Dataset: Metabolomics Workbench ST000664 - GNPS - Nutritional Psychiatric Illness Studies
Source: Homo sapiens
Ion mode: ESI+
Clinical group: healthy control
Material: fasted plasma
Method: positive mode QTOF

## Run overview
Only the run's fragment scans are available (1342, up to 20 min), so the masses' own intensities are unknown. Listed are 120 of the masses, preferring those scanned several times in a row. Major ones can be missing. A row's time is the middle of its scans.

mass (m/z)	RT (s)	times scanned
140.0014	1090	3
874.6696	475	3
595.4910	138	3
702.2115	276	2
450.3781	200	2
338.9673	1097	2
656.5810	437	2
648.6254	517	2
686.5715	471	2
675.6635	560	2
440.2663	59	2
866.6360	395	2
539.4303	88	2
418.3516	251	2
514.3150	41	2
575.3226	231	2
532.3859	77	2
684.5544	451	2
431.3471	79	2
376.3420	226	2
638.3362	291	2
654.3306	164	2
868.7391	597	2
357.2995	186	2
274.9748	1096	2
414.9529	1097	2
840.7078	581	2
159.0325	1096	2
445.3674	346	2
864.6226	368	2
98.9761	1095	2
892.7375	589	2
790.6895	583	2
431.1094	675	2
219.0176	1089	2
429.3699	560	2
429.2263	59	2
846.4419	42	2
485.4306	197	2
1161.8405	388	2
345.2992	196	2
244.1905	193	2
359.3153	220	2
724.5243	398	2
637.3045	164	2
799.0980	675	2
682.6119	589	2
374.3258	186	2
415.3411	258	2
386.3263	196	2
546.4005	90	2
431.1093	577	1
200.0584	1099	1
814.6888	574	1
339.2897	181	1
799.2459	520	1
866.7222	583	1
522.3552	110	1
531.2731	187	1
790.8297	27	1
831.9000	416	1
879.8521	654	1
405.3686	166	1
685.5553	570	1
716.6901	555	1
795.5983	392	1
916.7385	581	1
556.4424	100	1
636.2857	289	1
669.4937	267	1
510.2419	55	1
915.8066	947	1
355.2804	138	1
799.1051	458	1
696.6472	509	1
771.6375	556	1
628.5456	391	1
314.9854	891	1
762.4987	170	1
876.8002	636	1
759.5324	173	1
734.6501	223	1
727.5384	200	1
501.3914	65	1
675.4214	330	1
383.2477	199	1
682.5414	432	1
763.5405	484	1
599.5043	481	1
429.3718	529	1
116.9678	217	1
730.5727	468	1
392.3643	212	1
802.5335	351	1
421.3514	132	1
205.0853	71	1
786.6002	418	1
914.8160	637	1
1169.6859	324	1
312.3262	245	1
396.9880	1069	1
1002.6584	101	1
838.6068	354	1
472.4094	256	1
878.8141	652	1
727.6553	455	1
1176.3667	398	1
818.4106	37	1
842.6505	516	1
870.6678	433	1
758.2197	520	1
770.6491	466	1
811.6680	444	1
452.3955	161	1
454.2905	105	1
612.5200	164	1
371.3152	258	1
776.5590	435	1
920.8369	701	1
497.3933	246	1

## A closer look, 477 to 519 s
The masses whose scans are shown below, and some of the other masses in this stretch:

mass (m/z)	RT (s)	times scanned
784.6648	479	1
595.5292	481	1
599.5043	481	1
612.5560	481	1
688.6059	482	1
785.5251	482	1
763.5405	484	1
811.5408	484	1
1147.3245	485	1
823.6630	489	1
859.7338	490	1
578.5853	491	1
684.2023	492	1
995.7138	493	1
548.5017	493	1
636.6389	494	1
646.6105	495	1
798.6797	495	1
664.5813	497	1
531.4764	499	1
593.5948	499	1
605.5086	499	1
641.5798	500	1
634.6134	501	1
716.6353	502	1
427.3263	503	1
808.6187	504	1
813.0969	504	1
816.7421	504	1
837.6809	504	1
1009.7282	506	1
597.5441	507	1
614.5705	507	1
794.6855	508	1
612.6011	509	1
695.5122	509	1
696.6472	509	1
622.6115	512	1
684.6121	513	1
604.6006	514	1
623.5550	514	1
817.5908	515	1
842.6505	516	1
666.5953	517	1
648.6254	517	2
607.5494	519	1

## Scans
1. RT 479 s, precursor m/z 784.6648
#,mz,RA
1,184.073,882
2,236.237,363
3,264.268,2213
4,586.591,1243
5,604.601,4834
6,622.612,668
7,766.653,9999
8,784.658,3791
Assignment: C46H90NO8+; most likely C46H89NO8 as [M+H]+. No structure assigned. Likely class: Sphingolipids.
Peaks: 766.653 C46H88NO7+ (H2O lost) | 622.612 C40H80NO3+ | 604.601 C40H78NO2+ | 586.591 C40H76NO+ | 264.268 C18H34N+

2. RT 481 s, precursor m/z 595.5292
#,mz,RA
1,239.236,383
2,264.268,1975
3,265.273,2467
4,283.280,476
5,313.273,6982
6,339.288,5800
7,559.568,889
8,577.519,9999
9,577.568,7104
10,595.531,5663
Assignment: C37H71O5+; most likely C37H70O5 as [M+H]+. No structure assigned. Likely class: Glycerolipids.
Peaks: 595.531 precursor | 577.519 C37H69O4+ (H2O lost) | 339.288 C21H39O3+ | 313.273 C19H37O3+

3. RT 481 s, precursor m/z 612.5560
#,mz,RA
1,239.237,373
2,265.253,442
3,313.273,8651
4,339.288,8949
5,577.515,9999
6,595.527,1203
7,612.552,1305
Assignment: Appears at about the same time as scan 2, and together they fit one molecule, C37H70O5, as [M+H]+ there and [M+NH4]+ here. The fragments point to diacylglycerol: DG 16:0_18:1, C37H70O5, [M+NH4]+. Double-bond positions are not determined.
Peaks: 612.552 precursor | 595.527 C37H71O5+ (NH3 lost) | 339.288 C21H39O3+ | 313.273 C19H37O3+ | 265.253 C18H33O+

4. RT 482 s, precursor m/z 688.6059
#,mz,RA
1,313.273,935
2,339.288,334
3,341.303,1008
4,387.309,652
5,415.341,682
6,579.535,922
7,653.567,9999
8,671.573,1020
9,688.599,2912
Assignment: C40H82NO7+; most likely C40H78O7 as [M+NH4]+. No structure assigned.

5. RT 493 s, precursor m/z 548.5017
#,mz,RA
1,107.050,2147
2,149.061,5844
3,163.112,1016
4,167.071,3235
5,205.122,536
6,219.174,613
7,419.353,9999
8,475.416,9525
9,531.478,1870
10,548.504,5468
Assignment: Composition C35H66NO3+; not identified further. Likely class: Fatty Acyls.
Peaks: 548.504 precursor | 531.478 C35H63O3+ (NH3 lost) | 475.416 C31H55O3+ (C4H11N lost) | 419.353 C27H47O3+ | 219.174 C15H23O+ | 205.122 C13H17O2+ | 167.071 C9H11O3+ | 163.112 C11H15O+ | 149.061 C9H9O2+ | 107.050 C7H7O+

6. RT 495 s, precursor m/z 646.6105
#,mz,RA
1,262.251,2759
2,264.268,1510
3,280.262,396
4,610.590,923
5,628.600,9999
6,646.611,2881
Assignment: Composition C42H80NO3+; not identified further. Likely class: Sphingolipids.
Peaks: 646.611 precursor | 628.600 C42H78NO2+ (H2O lost) | 610.590 C42H76NO+ (2 H2O lost) | 264.268 C18H34N+

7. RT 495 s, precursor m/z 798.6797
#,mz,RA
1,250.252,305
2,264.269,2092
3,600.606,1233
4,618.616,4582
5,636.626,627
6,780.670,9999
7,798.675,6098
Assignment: Formula only (level 4): C47H91NO8, [M+H]+.
Peaks: 798.675 precursor | 780.670 C47H90NO7+ (H2O lost) | 636.626 C41H82NO3+ | 618.616 C41H80NO2+ | 600.606 C41H78NO+ | 264.269 C18H34N+

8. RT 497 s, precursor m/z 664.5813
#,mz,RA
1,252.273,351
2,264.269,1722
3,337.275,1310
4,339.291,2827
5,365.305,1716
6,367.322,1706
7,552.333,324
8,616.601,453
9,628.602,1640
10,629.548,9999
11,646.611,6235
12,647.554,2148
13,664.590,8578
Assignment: Tentative composition C41H78NO5+.
Peaks: 664.590 precursor | 629.548 C41H73O4+ (H2O + NH3 lost) | 367.322 C23H43O3+ | 365.305 C23H41O3+ | 339.291 C21H39O3+ | 337.275 C21H37O3+ | 264.269 C18H34N+

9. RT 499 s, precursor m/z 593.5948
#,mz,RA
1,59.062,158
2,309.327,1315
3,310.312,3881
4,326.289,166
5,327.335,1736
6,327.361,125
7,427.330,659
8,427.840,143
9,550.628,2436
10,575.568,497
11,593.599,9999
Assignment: Tentative composition C38H77N2O2+. A better scan would help confirm this.
Peaks: 593.599 precursor | 310.312 C20H40NO+ | 309.327 C20H41N2+
Ranked candidates for C38H76N2O2 [M+H]+: CCCCCCCCCCCCCCCCCC(=O)NCCNC(=O)CCCCCCCCCCCCCCCCC 0.24 | CC(C)CCCCCCCCCCCCCCC(=O)NCCNC(=O)CCCCCCCCCCCCCCC(C)C 0.04 | not listed 0.72

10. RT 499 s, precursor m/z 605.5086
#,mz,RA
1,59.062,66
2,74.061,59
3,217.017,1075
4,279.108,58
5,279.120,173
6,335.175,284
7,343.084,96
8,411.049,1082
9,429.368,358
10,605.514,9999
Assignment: Tentative composition C36H70NaO5+. Another ion of the same compound would help confirm this.

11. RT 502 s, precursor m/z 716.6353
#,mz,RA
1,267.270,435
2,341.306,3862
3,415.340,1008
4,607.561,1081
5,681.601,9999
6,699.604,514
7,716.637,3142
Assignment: C42H86NO7+; most likely C42H82O7 as [M+NH4]+. No structure assigned. Likely class: Glycerolipids.
Peaks: 716.637 precursor | 681.601 C42H81O6+ (H2O + NH3 lost) | 415.340 C24H47O5+ | 341.306 C21H41O3+ | 267.270 C18H35O+
Ranked candidates for C42H82O7 [M+NH4]+: CCCCCCCCCCCCCCCCCC(=O)OCC(O)COCC(O)COC(=O)CCCCCCCCCCCCCCCCC 0.12 | CCCCCCCCCCCCCCCCCC(=O)OCC(COCC(O)CO)OC(=O)CCCCCCCCCCCCCCCCC 0.07 | CCCCCCCCCCCCCCCCCC(=O)OC(CO)COCC(CO)OC(=O)CCCCCCCCCCCCCCCCC 0.06 | CCCCCCCCCCCCCCCCCC(=O)OCC(O)COCC(CO)OC(=O)CCCCCCCCCCCCCCCCC 0.04 | CCCCCCCCCCCCCCCCCC(=O)OCC(COC(=O)CCCCCCCCCCCCCCCCC)OCC(O)CO (in silico) 0.03 | not listed 0.68

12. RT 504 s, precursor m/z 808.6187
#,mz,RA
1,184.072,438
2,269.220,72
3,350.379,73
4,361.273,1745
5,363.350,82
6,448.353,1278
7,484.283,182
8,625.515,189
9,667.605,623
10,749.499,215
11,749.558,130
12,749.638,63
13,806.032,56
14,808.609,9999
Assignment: Losses from the precursor: C2H8NO4P to 667.605. No formula scored well. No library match. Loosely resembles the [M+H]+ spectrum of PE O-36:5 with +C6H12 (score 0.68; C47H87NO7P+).

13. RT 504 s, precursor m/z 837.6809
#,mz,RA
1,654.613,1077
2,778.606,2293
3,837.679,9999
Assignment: [M+Na]+ of SM 42:1;O2, C47H95N2O6P.
Peaks: 837.679 precursor | 778.606 C44H86NNaO6P+ (C3H9N lost)

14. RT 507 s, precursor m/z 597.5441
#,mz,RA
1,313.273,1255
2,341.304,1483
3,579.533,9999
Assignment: C37H73O5+; most likely C37H72O5 as [M+H]+. No structure assigned. Likely class: Glycerolipids.
Peaks: 579.533 C37H71O4+ (H2O lost) | 341.304 C21H41O3+ | 313.273 C19H37O3+

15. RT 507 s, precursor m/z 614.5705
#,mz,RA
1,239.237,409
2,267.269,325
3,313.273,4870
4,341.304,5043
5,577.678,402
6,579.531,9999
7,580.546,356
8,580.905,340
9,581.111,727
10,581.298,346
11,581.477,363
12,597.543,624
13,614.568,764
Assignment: Elutes with scan 14, and together they fit one molecule, C37H72O5, as [M+H]+ there and [M+NH4]+ here. [M+NH4]+ of DG 16:0_18:0, C37H72O5 (rule-based lipid annotation).
Peaks: 614.568 precursor | 597.543 C37H73O5+ (NH3 lost) | 341.304 C21H41O3+ | 313.273 C19H37O3+ | 239.237 C16H31O+

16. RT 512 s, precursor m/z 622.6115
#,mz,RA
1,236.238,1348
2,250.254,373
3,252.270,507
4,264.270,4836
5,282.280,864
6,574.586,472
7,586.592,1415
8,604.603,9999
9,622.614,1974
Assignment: Fragments are those of a ceramide. Mass fits Cer 18:1;O2/22:0, C40H79NO3, as [M+H]+. Double-bond positions are not determined.
Peaks: 622.614 precursor | 604.603 C40H78NO2+ (H2O lost) | 586.592 C40H76NO+ (2 H2O lost) | 282.280 C18H36NO+ | 264.270 C18H34N+ | 252.270 C17H34N+ | 236.238 C16H30N+

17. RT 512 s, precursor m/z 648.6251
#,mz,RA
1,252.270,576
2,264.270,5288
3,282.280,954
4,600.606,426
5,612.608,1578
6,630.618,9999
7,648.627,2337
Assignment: [M+H]+ of Cer 18:1;O2/24:1, C42H81NO3 (rule-based lipid annotation). Double-bond positions are not determined.
Peaks: 648.627 precursor | 630.618 C42H80NO2+ (H2O lost) | 612.608 C42H78NO+ (2 H2O lost) | 600.606 C41H78NO+ (CH4O2 lost) | 282.280 C18H36NO+ | 264.270 C18H34N+ | 252.270 C17H34N+

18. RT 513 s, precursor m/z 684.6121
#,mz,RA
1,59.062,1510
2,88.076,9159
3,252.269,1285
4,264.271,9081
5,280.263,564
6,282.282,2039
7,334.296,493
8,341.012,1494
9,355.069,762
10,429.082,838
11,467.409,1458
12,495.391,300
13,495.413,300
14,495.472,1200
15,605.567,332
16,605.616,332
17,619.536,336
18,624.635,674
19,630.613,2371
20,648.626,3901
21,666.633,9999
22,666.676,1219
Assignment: Tentative composition C41H82NO6+. Another ion of the same compound would help confirm this.

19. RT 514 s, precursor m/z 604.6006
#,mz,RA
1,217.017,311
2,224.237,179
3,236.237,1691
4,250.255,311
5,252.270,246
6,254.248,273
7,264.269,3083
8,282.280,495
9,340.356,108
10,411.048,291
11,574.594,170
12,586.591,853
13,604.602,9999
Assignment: Appears at about the same time as scan 16, and the two masses fit one molecule, C40H79NO3, as [M+H]+ there and [M+H-H2O]+ here. So this ion is probably C40H78NO2+.
Peaks: 604.602 precursor | 586.591 C40H76NO+ (H2O lost) | 574.594 C39H76NO+ (CH2O lost) | 282.280 C18H36NO+ | 264.269 C18H34N+ | 254.248 C16H32NO+ | 252.270 C17H34N+ | 250.255 C17H32N+ | 236.237 C16H30N+ | 224.237 C15H30N+

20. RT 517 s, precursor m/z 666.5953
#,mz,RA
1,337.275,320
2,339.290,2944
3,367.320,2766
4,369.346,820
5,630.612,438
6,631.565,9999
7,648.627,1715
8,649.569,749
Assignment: C41H80NO5+; most likely C41H76O5 as [M+NH4]+. No structure assigned. Likely class: Glycerolipids.
Peaks: 631.565 C41H75O4+ (H2O + NH3 lost) | 367.320 C23H43O3+ | 339.290 C21H39O3+

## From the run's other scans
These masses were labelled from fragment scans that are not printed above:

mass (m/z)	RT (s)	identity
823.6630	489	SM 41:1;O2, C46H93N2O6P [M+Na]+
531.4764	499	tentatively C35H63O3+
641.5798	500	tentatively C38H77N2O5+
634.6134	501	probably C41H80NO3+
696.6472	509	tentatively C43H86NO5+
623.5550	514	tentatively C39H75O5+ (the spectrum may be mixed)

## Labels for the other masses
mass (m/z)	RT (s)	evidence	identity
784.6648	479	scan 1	probably C46H89NO8 [M+H]+
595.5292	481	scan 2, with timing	probably [M+H]+ of the molecule that gives 612.5560 (DG 16:0_18:1)
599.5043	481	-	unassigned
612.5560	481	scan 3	DG 16:0_18:1, C37H70O5 [M+NH4]+
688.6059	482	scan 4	probably C40H78O7 [M+NH4]+
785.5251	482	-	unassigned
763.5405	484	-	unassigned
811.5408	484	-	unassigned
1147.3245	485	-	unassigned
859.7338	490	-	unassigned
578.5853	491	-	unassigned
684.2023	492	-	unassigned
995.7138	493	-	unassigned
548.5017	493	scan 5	C35H66NO3+
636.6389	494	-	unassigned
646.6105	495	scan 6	C42H80NO3+
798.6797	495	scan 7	probably C47H91NO8 [M+H]+
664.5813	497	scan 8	tentatively C41H78NO5+
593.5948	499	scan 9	tentatively C38H77N2O2+
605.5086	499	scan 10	tentatively C36H70NaO5+
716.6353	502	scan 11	probably C42H82O7 [M+NH4]+
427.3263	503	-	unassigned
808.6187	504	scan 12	unassigned
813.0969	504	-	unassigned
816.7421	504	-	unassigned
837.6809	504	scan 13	SM 42:1;O2, C47H95N2O6P [M+Na]+
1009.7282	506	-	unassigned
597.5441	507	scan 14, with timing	probably [M+H]+ of the molecule that gives 614.5705 (DG 16:0_18:0)
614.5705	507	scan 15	DG 16:0_18:0, C37H72O5 [M+NH4]+
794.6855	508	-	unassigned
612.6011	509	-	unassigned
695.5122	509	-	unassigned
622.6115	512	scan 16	Cer 18:1;O2/22:0, C40H79NO3 [M+H]+
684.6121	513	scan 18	tentatively C41H82NO6+
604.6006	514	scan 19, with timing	probably [M+H-H2O]+ of the molecule that gives 622.6115 (Cer 18:1;O2/22:0)
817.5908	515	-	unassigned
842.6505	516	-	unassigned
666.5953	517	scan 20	probably C41H76O5 [M+NH4]+
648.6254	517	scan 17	Cer 18:1;O2/24:1, C42H81NO3 [M+H]+
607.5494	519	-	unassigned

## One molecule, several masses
- At 481 s, 2 masses probably come from one molecule, DG 16:0_18:1 (C37H70O5): 612.5560 [M+NH4]+ and 595.5292 [M+H]+.
- At 507 s, 2 masses probably come from one molecule, DG 16:0_18:0 (C37H72O5): 614.5705 [M+NH4]+ and 597.5441 [M+H]+.
- At 512 s, 2 masses probably come from one molecule, Cer 18:1;O2/22:0 (C40H79NO3): 622.6115 [M+H]+ and 604.6006 [M+H-H2O]+.